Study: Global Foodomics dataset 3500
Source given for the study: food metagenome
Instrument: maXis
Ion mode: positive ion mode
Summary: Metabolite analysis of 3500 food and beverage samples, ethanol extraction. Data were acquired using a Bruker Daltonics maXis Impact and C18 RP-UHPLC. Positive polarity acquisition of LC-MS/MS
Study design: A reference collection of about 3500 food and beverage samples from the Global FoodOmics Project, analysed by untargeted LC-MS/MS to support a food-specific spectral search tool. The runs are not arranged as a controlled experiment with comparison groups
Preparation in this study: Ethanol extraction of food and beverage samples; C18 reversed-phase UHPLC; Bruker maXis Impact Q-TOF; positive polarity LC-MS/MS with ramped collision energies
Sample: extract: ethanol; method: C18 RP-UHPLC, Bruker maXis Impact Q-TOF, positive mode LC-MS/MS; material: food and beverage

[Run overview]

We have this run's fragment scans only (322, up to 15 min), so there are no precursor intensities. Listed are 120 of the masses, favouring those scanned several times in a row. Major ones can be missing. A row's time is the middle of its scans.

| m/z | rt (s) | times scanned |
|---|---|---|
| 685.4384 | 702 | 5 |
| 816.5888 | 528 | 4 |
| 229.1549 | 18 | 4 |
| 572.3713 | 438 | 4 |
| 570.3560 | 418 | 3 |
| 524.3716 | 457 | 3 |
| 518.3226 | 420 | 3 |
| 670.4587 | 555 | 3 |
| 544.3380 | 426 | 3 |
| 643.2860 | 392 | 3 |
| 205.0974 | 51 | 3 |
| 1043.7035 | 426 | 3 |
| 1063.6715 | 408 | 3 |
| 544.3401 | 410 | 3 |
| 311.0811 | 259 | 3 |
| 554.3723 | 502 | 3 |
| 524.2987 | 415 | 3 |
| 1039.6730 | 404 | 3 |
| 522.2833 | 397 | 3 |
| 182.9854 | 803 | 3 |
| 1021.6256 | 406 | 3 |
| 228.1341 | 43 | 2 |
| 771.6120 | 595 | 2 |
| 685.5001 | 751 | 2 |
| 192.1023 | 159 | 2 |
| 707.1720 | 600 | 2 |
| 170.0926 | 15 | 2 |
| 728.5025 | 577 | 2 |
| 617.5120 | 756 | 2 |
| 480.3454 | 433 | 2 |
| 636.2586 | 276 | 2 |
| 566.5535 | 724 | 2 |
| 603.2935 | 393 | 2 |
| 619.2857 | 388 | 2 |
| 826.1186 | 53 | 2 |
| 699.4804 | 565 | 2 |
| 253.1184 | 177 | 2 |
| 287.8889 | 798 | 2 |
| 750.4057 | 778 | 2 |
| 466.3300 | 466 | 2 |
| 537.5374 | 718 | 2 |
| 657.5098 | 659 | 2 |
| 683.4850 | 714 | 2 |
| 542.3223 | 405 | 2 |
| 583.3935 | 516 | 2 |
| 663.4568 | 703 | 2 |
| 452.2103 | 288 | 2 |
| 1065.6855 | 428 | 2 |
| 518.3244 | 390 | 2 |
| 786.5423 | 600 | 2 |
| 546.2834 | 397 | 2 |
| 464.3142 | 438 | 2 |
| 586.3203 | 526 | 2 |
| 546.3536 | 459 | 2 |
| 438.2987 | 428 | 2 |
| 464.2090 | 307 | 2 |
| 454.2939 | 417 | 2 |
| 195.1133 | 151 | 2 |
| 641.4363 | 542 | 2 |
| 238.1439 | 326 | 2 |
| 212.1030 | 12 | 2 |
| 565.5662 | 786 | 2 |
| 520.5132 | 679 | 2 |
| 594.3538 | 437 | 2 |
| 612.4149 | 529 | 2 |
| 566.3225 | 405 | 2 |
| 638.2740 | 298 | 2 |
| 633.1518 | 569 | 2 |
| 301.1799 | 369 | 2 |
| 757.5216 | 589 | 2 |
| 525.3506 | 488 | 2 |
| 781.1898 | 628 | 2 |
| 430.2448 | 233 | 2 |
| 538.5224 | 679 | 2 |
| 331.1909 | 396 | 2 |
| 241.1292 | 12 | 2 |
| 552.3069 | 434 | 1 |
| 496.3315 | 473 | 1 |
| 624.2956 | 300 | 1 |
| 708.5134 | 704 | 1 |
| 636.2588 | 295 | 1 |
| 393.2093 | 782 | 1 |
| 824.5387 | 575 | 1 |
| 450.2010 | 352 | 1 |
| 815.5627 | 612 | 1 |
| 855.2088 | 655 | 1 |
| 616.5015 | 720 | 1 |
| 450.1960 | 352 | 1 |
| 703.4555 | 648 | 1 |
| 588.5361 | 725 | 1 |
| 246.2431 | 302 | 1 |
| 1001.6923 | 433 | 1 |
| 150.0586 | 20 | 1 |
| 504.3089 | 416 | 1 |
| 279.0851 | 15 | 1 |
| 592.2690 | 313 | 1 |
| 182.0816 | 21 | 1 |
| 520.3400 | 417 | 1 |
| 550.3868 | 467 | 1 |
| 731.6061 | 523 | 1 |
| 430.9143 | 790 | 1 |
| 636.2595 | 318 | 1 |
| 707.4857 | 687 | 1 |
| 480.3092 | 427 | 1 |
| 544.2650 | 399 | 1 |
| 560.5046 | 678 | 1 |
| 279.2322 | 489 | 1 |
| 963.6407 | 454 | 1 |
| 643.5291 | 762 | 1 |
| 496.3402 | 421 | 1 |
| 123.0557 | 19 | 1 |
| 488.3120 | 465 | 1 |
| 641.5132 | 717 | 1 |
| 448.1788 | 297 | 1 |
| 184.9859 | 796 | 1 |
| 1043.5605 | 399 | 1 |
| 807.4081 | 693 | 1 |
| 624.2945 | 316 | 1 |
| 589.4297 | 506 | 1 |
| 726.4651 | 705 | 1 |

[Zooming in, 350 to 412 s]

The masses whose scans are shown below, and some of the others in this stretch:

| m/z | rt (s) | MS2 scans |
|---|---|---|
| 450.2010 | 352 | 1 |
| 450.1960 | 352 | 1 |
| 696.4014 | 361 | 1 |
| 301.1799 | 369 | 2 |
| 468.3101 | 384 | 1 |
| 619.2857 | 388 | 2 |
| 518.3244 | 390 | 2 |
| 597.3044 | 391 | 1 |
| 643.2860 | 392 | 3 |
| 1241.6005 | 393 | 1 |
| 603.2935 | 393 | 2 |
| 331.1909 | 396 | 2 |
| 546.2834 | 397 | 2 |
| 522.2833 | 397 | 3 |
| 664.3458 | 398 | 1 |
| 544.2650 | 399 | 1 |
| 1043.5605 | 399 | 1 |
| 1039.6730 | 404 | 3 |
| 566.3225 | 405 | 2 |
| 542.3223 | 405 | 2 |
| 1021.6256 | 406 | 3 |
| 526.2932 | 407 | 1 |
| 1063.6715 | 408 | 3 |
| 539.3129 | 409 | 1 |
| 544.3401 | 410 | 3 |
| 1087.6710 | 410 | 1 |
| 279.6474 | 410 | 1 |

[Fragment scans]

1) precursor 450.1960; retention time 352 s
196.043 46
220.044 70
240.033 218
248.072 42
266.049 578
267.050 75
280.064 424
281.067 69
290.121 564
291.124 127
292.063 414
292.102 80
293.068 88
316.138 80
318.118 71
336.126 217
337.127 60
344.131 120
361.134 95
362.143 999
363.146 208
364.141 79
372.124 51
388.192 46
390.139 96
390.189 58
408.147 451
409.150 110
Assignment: Tentative composition C23H32NO6S+. (p = 0.75).
Assigned peaks:
  m/z 196.043 C9H10NO2S+
  m/z 220.044 C11H10NO2S+
  m/z 240.033 C10H10NO4S+
  m/z 266.049 C12H12NO4S+ (C11H20O2 lost)
  m/z 280.064 C13H14NO4S+ (C10H18O2 lost)
  m/z 292.102 C15H18NO3S+ (C8H14O3 lost)
  m/z 316.138 C18H22NO2S+ (C5H10O4 lost)
  m/z 318.118 C17H20NO3S+ (C6H12O3 lost)
  m/z 336.126 C20H18NO4+
  m/z 344.131 C16H24O6S+•
  m/z 362.143 C19H24NO4S+ (C4H8O2 lost)
  m/z 390.139 C20H24NO5S+ (C3H8O lost)

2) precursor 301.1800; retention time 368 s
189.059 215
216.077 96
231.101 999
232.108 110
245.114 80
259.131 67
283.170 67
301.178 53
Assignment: Tentative composition C19H25O3+. This spectrum alone may not be enough to confirm it.

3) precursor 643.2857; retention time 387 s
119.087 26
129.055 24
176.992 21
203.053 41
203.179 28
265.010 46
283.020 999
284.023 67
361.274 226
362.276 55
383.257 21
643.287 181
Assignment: Lipid LPI 20:4 (C29H49O12P, [M+Na]+); chains and positions are not fixed. (p = 0.91).
Assigned peaks:
  m/z 203.053 C6H12NaO6+
  m/z 265.010 C6H11NaO8P+
  m/z 283.020 C6H13NaO9P+
  m/z 643.287 precursor

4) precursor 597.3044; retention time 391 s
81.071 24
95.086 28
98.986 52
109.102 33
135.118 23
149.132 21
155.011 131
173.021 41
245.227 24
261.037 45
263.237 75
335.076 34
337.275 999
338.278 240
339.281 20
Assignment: Tentatively the lipid LPI 18:2 (C27H49O12P, [M+H]+). (p = 0.67).
Assigned peaks:
  m/z 155.011 C3H8O5P+
  m/z 263.237 C18H31O+
  m/z 337.275 C21H37O3+

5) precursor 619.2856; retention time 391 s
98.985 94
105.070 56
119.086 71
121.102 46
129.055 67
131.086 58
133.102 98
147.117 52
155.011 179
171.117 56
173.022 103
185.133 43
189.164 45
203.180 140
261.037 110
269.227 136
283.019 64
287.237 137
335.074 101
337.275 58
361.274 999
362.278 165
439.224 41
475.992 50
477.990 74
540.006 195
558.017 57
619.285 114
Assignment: Comes out with scan 4, and the two masses fit one molecule, C27H49O12P, as [M+H]+ there and [M+Na]+ here. Tentatively the lipid LPI 18:2 (C27H49O12P, [M+Na]+). A better scan would help confirm this. (p = 0.65).
Assigned peaks:
  m/z 105.070 C8H9+
  m/z 119.086 C9H11+
  m/z 121.102 C9H13+
  m/z 129.055 C6H9O3+
  m/z 131.086 C10H11+
  m/z 133.102 C10H13+
  m/z 147.117 C11H15+
  m/z 171.117 C13H15+
  m/z 185.133 C14H17+
  m/z 189.164 C14H21+
  m/z 203.180 C15H23+
  m/z 269.227 C20H29+
  m/z 283.019 C6H13NaO9P+
  m/z 287.237 C18H32NaO+
  m/z 337.275 C21H37O3+
  m/z 439.224 C21H37NaO6P+ (C6H12O6 lost)
  m/z 619.285 precursor

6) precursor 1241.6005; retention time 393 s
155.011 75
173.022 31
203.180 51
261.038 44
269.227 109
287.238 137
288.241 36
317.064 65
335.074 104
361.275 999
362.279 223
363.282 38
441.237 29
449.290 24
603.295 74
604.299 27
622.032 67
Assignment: Tentative composition C58H99O24P2+. (p = 0.83). Class: Glycerophospholipids.
Assigned peaks:
  m/z 155.011 C3H8O5P+
  m/z 203.180 C15H23+
  m/z 261.038 C6H14O9P+
  m/z 269.227 C20H29+
  m/z 287.238 C20H31O+
  m/z 317.064 C9H18O10P+
  m/z 361.275 C23H37O3+

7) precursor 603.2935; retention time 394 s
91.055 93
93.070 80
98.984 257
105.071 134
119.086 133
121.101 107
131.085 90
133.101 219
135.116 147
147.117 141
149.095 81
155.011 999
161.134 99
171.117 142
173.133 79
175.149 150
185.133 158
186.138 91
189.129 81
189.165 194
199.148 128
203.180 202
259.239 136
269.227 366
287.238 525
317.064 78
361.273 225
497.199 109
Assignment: Tentative composition C29H48O11P+. (p = 0.69).
Assigned peaks:
  m/z 91.055 C7H7+
  m/z 93.070 C7H9+
  m/z 98.984 H4O4P+
  m/z 105.071 C8H9+
  m/z 119.086 C9H11+
  m/z 121.101 C9H13+
  m/z 133.101 C10H13+
  m/z 147.117 C11H15+
  m/z 155.011 C3H8O5P+
  m/z 161.134 C12H17+
  m/z 173.133 C13H17+
  m/z 175.149 C13H19+
  m/z 185.133 C14H17+
  m/z 189.129 C13H17O+
  m/z 189.165 C14H21+
  m/z 199.148 C15H19+
  m/z 203.180 C15H23+
  m/z 269.227 C20H29+
  m/z 287.238 C20H31O+
  m/z 317.064 C9H18O10P+

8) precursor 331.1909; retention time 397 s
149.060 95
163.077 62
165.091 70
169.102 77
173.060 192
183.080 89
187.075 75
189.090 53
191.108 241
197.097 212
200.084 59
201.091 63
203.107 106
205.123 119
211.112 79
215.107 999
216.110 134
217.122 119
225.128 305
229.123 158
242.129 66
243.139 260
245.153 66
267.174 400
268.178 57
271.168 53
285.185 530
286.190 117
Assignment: Ion formula C20H27O4+; adduct and structure open. May be an in-source fragment.

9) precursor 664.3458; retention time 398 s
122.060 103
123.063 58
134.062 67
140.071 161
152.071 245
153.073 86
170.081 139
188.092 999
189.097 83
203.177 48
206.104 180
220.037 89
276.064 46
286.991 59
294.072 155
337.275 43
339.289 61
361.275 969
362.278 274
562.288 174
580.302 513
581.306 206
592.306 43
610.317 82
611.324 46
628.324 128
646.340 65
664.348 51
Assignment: Likely formula C31H54NO12P ([M+H]+, ion C31H55NO12P+). (p = 0.81).
Assigned peaks:
  m/z 122.060 C7H8NO+
  m/z 140.071 C7H10NO2+
  m/z 152.071 C8H10NO2+
  m/z 206.104 C8H16NO5+
  m/z 276.064 C10H15NO6P+
  m/z 337.275 C21H37O3+
  m/z 361.275 C23H37O3+
  m/z 580.302 C27H49O11P+•
  m/z 592.306 C31H47NO8P+
  m/z 610.317 C31H49NO9P+ (3 H2O lost)
  m/z 611.324 C28H52O12P+ (C3H3N lost)
  m/z 646.340 C31H53NO11P+ (H2O lost)
  m/z 664.348 precursor
Candidates for C31H54NO12P [M+H]+, with the chance of each:
  CCCCCC=CCC=CCC=CCC=CCCCC(=O)OC(CO)COP(=O)(O)OCCNCC1(O)OCC(O)C(O)C1O (in silico) 0.13
  CCCCCC=CCC=CCC=CCC=CCCCC(=O)OCC(O)COP(=O)(O)OCCNCC1(O)OCC(O)C(O)C1O (in silico) 0.06
  none of these 0.81

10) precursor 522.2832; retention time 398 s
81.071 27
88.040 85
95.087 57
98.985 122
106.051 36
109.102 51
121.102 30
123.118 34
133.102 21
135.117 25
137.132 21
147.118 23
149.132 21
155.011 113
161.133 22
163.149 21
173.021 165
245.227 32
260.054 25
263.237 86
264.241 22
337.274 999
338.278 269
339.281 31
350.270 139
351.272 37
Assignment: Probably LPS 18:2, C24H44NO9P, as [M+H]+. (p = 0.72).
Assigned peaks:
  m/z 88.040 C3H6NO2+
  m/z 95.087 C7H11+
  m/z 98.985 H4O4P+
  m/z 109.102 C8H13+
  m/z 155.011 C3H8O5P+
  m/z 173.021 C3H10O6P+
  m/z 337.274 C21H37O3+ (C3H8NO6P lost)
  m/z 350.270 C21H36NO3+ (C3H9O6P lost)

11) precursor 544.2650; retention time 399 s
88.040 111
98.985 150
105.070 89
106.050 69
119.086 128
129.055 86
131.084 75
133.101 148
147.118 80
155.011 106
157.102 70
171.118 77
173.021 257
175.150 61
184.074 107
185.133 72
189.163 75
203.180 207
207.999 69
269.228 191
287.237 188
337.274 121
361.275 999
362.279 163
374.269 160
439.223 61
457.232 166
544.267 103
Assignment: Appears at about the same time as scan 10, and together they fit one molecule, C24H44NO9P, as [M+H]+ there and [M+Na]+ here. Tentatively the lipid LPS 18:2 (C24H44NO9P, [M+Na]+). A better scan would help confirm this. (p = 0.58).
Assigned peaks:
  m/z 88.040 C3H6NO2+
  m/z 105.070 C8H9+
  m/z 106.050 C3H8NO3+
  m/z 119.086 C9H11+
  m/z 129.055 C6H9O3+
  m/z 147.118 C11H15+
  m/z 157.102 C12H13+
  m/z 171.118 C13H15+
  m/z 175.150 C13H19+
  m/z 185.133 C14H17+
  m/z 203.180 C15H23+
  m/z 207.999 C3H8NNaO6P+
  m/z 269.228 C20H29+
  m/z 287.237 C18H32NaO+
  m/z 374.269 C21H37NNaO3+ (C3H7O6P lost)
  m/z 439.223 C21H37NaO6P+ (C3H7NO3 lost)
  m/z 544.267 precursor

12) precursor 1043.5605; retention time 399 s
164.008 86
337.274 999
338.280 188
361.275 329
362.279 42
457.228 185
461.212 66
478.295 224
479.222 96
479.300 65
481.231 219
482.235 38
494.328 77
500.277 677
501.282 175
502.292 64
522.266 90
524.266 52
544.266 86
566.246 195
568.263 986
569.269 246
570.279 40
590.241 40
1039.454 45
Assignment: Comes out with scan 10, and together they fit one molecule, C24H44NO9P, as [M+H]+ there and [2M+H]+ here. Tentatively the lipid LPS 18:2 (C24H44NO9P, [2M+H]+). Another ion of the same compound would help confirm this. (p = 0.52).
Assigned peaks:
  m/z 337.274 C21H37O3+
  m/z 361.275 C23H37O3+
  m/z 478.295 C23H45NO7P+

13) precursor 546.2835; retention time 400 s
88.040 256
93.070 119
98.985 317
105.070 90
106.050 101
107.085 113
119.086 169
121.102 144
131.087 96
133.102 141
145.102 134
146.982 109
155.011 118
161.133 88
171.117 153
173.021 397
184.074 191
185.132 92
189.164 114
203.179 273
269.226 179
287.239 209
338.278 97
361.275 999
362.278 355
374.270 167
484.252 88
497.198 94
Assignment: Tentatively the lipid LPS 20:4 (C26H44NO9P, [M+H]+). (p = 0.58).
Assigned peaks:
  m/z 88.040 C3H6NO2+
  m/z 93.070 C7H9+
  m/z 98.985 H4O4P+
  m/z 105.070 C8H9+
  m/z 106.050 C3H8NO3+
  m/z 119.086 C9H11+
  m/z 121.102 C9H13+
  m/z 131.087 C10H11+
  m/z 133.102 C10H13+
  m/z 145.102 C11H13+
  m/z 155.011 C3H8O5P+
  m/z 161.133 C12H17+
  m/z 171.117 C13H15+
  m/z 173.021 C3H10O6P+
  m/z 184.074 C5H15NO4P+
  m/z 189.164 C14H21+
  m/z 287.239 C20H31O+
  m/z 361.275 C23H37O3+ (C3H8NO6P lost)
  m/z 374.270 C23H36NO3+ (C3H9O6P lost)

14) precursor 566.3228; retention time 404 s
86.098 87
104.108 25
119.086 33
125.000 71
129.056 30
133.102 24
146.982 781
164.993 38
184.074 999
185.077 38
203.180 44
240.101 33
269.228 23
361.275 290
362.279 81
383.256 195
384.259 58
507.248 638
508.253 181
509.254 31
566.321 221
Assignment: Ion formula C28H50NNaO7P+; adduct and structure open. (p = 0.94). Class: Glycerophospholipids.
Assigned peaks:
  m/z 86.098 C5H12N+
  m/z 146.982 C2H5NaO4P+
  m/z 203.180 C15H23+
  m/z 566.321 precursor

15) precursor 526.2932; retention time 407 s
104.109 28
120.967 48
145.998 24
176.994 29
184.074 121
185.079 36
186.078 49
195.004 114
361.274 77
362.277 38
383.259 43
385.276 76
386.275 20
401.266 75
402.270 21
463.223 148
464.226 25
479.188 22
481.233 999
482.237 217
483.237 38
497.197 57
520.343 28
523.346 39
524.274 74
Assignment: Ion formula C27H45NO7P+; adduct and structure open. A better scan would help confirm this.

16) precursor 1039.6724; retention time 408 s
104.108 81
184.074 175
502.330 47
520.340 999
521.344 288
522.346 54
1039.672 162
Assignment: Tentative composition C52H101N2O14P2+. Some main peaks are unassigned, so the spectrum may be mixed.

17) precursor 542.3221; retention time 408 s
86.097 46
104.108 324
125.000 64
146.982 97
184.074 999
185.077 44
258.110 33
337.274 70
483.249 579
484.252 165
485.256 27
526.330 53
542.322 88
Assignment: Ion formula C26H50NNaO7P+; adduct and structure open. (p = 0.97). Class: Glycerophospholipids.
Assigned peaks:
  m/z 86.097 C5H12N+
  m/z 104.108 C5H14NO+
  m/z 146.982 C2H5NaO4P+
  m/z 542.322 precursor

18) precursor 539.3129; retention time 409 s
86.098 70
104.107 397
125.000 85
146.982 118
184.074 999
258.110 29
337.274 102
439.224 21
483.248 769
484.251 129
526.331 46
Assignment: Fragments with one fitting formula: 104.107 C5H14NO+, 86.098 C5H12N+. Often a marker: 104.107 (choline); isomers are possible.

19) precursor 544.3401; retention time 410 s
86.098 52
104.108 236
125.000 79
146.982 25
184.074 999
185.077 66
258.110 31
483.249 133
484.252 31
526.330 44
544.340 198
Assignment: Probably LPC 20:4, C28H50NO7P, as [M+H]+. (p = 0.88).
Assigned peaks:
  m/z 86.098 C5H12N+
  m/z 104.108 C5H14NO+
  m/z 125.000 C2H6O4P+
  m/z 184.074 C5H15NO4P+
  m/z 526.330 C28H49NO6P+ (H2O lost)
  m/z 544.340 precursor

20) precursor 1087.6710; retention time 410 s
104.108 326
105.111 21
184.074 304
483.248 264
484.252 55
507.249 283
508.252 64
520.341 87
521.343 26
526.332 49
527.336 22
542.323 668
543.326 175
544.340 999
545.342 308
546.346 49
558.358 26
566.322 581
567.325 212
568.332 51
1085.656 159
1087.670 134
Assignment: Appears at about the same time as scan 19, and together they fit one molecule, C28H50NO7P, as [M+H]+ there and [2M+H]+ here. So this ion is probably C56H101N2O14P2+.

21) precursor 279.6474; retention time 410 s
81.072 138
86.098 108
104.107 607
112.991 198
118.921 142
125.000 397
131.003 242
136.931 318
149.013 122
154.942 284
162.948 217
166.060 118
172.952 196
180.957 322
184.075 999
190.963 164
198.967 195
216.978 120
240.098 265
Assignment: Reads as inorganic or metal-containing ion. A better scan would help confirm this. (p = 0.78)

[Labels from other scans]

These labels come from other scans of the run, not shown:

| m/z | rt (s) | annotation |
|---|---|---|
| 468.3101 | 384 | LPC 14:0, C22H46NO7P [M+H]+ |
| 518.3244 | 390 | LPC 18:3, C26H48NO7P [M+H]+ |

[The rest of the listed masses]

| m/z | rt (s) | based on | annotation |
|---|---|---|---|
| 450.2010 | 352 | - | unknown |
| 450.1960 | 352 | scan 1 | tentatively C23H32NO6S+ |
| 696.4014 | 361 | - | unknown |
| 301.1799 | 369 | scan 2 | tentatively C19H25O3+ |
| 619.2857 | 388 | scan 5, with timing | probably [M+Na]+ of the molecule that gives 597.3044 (tentatively LPI 18:2) |
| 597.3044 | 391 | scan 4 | tentatively LPI 18:2, C27H49O12P [M+H]+ |
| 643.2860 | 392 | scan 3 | LPI 20:4, C29H49O12P [M+Na]+ |
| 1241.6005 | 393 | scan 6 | tentatively C58H99O24P2+ |
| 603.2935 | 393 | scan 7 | tentatively C29H48O11P+ |
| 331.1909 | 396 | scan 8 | probably C20H27O4+ |
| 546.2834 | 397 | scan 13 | tentatively LPS 20:4, C26H44NO9P [M+H]+ |
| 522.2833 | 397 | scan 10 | likely LPS 18:2, C24H44NO9P [M+H]+ |
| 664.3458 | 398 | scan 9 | probably C31H54NO12P [M+H]+ |
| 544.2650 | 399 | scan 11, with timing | probably [M+Na]+ of the molecule that gives 522.2833 (likely LPS 18:2) |
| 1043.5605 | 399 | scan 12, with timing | probably [2M+H]+ of the molecule that gives 522.2833 (likely LPS 18:2) |
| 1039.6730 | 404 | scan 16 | tentatively C52H101N2O14P2+ (the spectrum may be mixed) |
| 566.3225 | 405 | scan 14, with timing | probably [M+Na]+ of the molecule that gives 544.3401 (likely LPC 20:4) |
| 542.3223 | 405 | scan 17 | C26H50NNaO7P+ |
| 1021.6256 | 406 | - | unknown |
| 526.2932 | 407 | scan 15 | probably C27H45NO7P+ |
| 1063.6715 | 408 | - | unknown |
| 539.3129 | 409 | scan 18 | unknown |
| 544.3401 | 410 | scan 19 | likely LPC 20:4, C28H50NO7P [M+H]+ |
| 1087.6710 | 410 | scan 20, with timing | probably [2M+H]+ of the molecule that gives 544.3401 (likely LPC 20:4) |
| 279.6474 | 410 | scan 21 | probably an inorganic or metal-containing ion |

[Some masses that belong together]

- At 391 s, 2 masses probably come from one molecule, tentatively LPI 18:2 (C27H49O12P): 597.3044 [M+H]+ and 619.2857 [M+Na]+.
- At 397 s, 3 masses probably come from one molecule, likely LPS 18:2 (C24H44NO9P): 522.2833 [M+H]+, 544.2650 [M+Na]+ and 1043.5605 [2M+H]+.
- At 410 s, 3 masses probably come from one molecule, likely LPC 20:4 (C28H50NO7P): 544.3401 [M+H]+, 566.3225 [M+Na]+ and 1087.6710 [2M+H]+.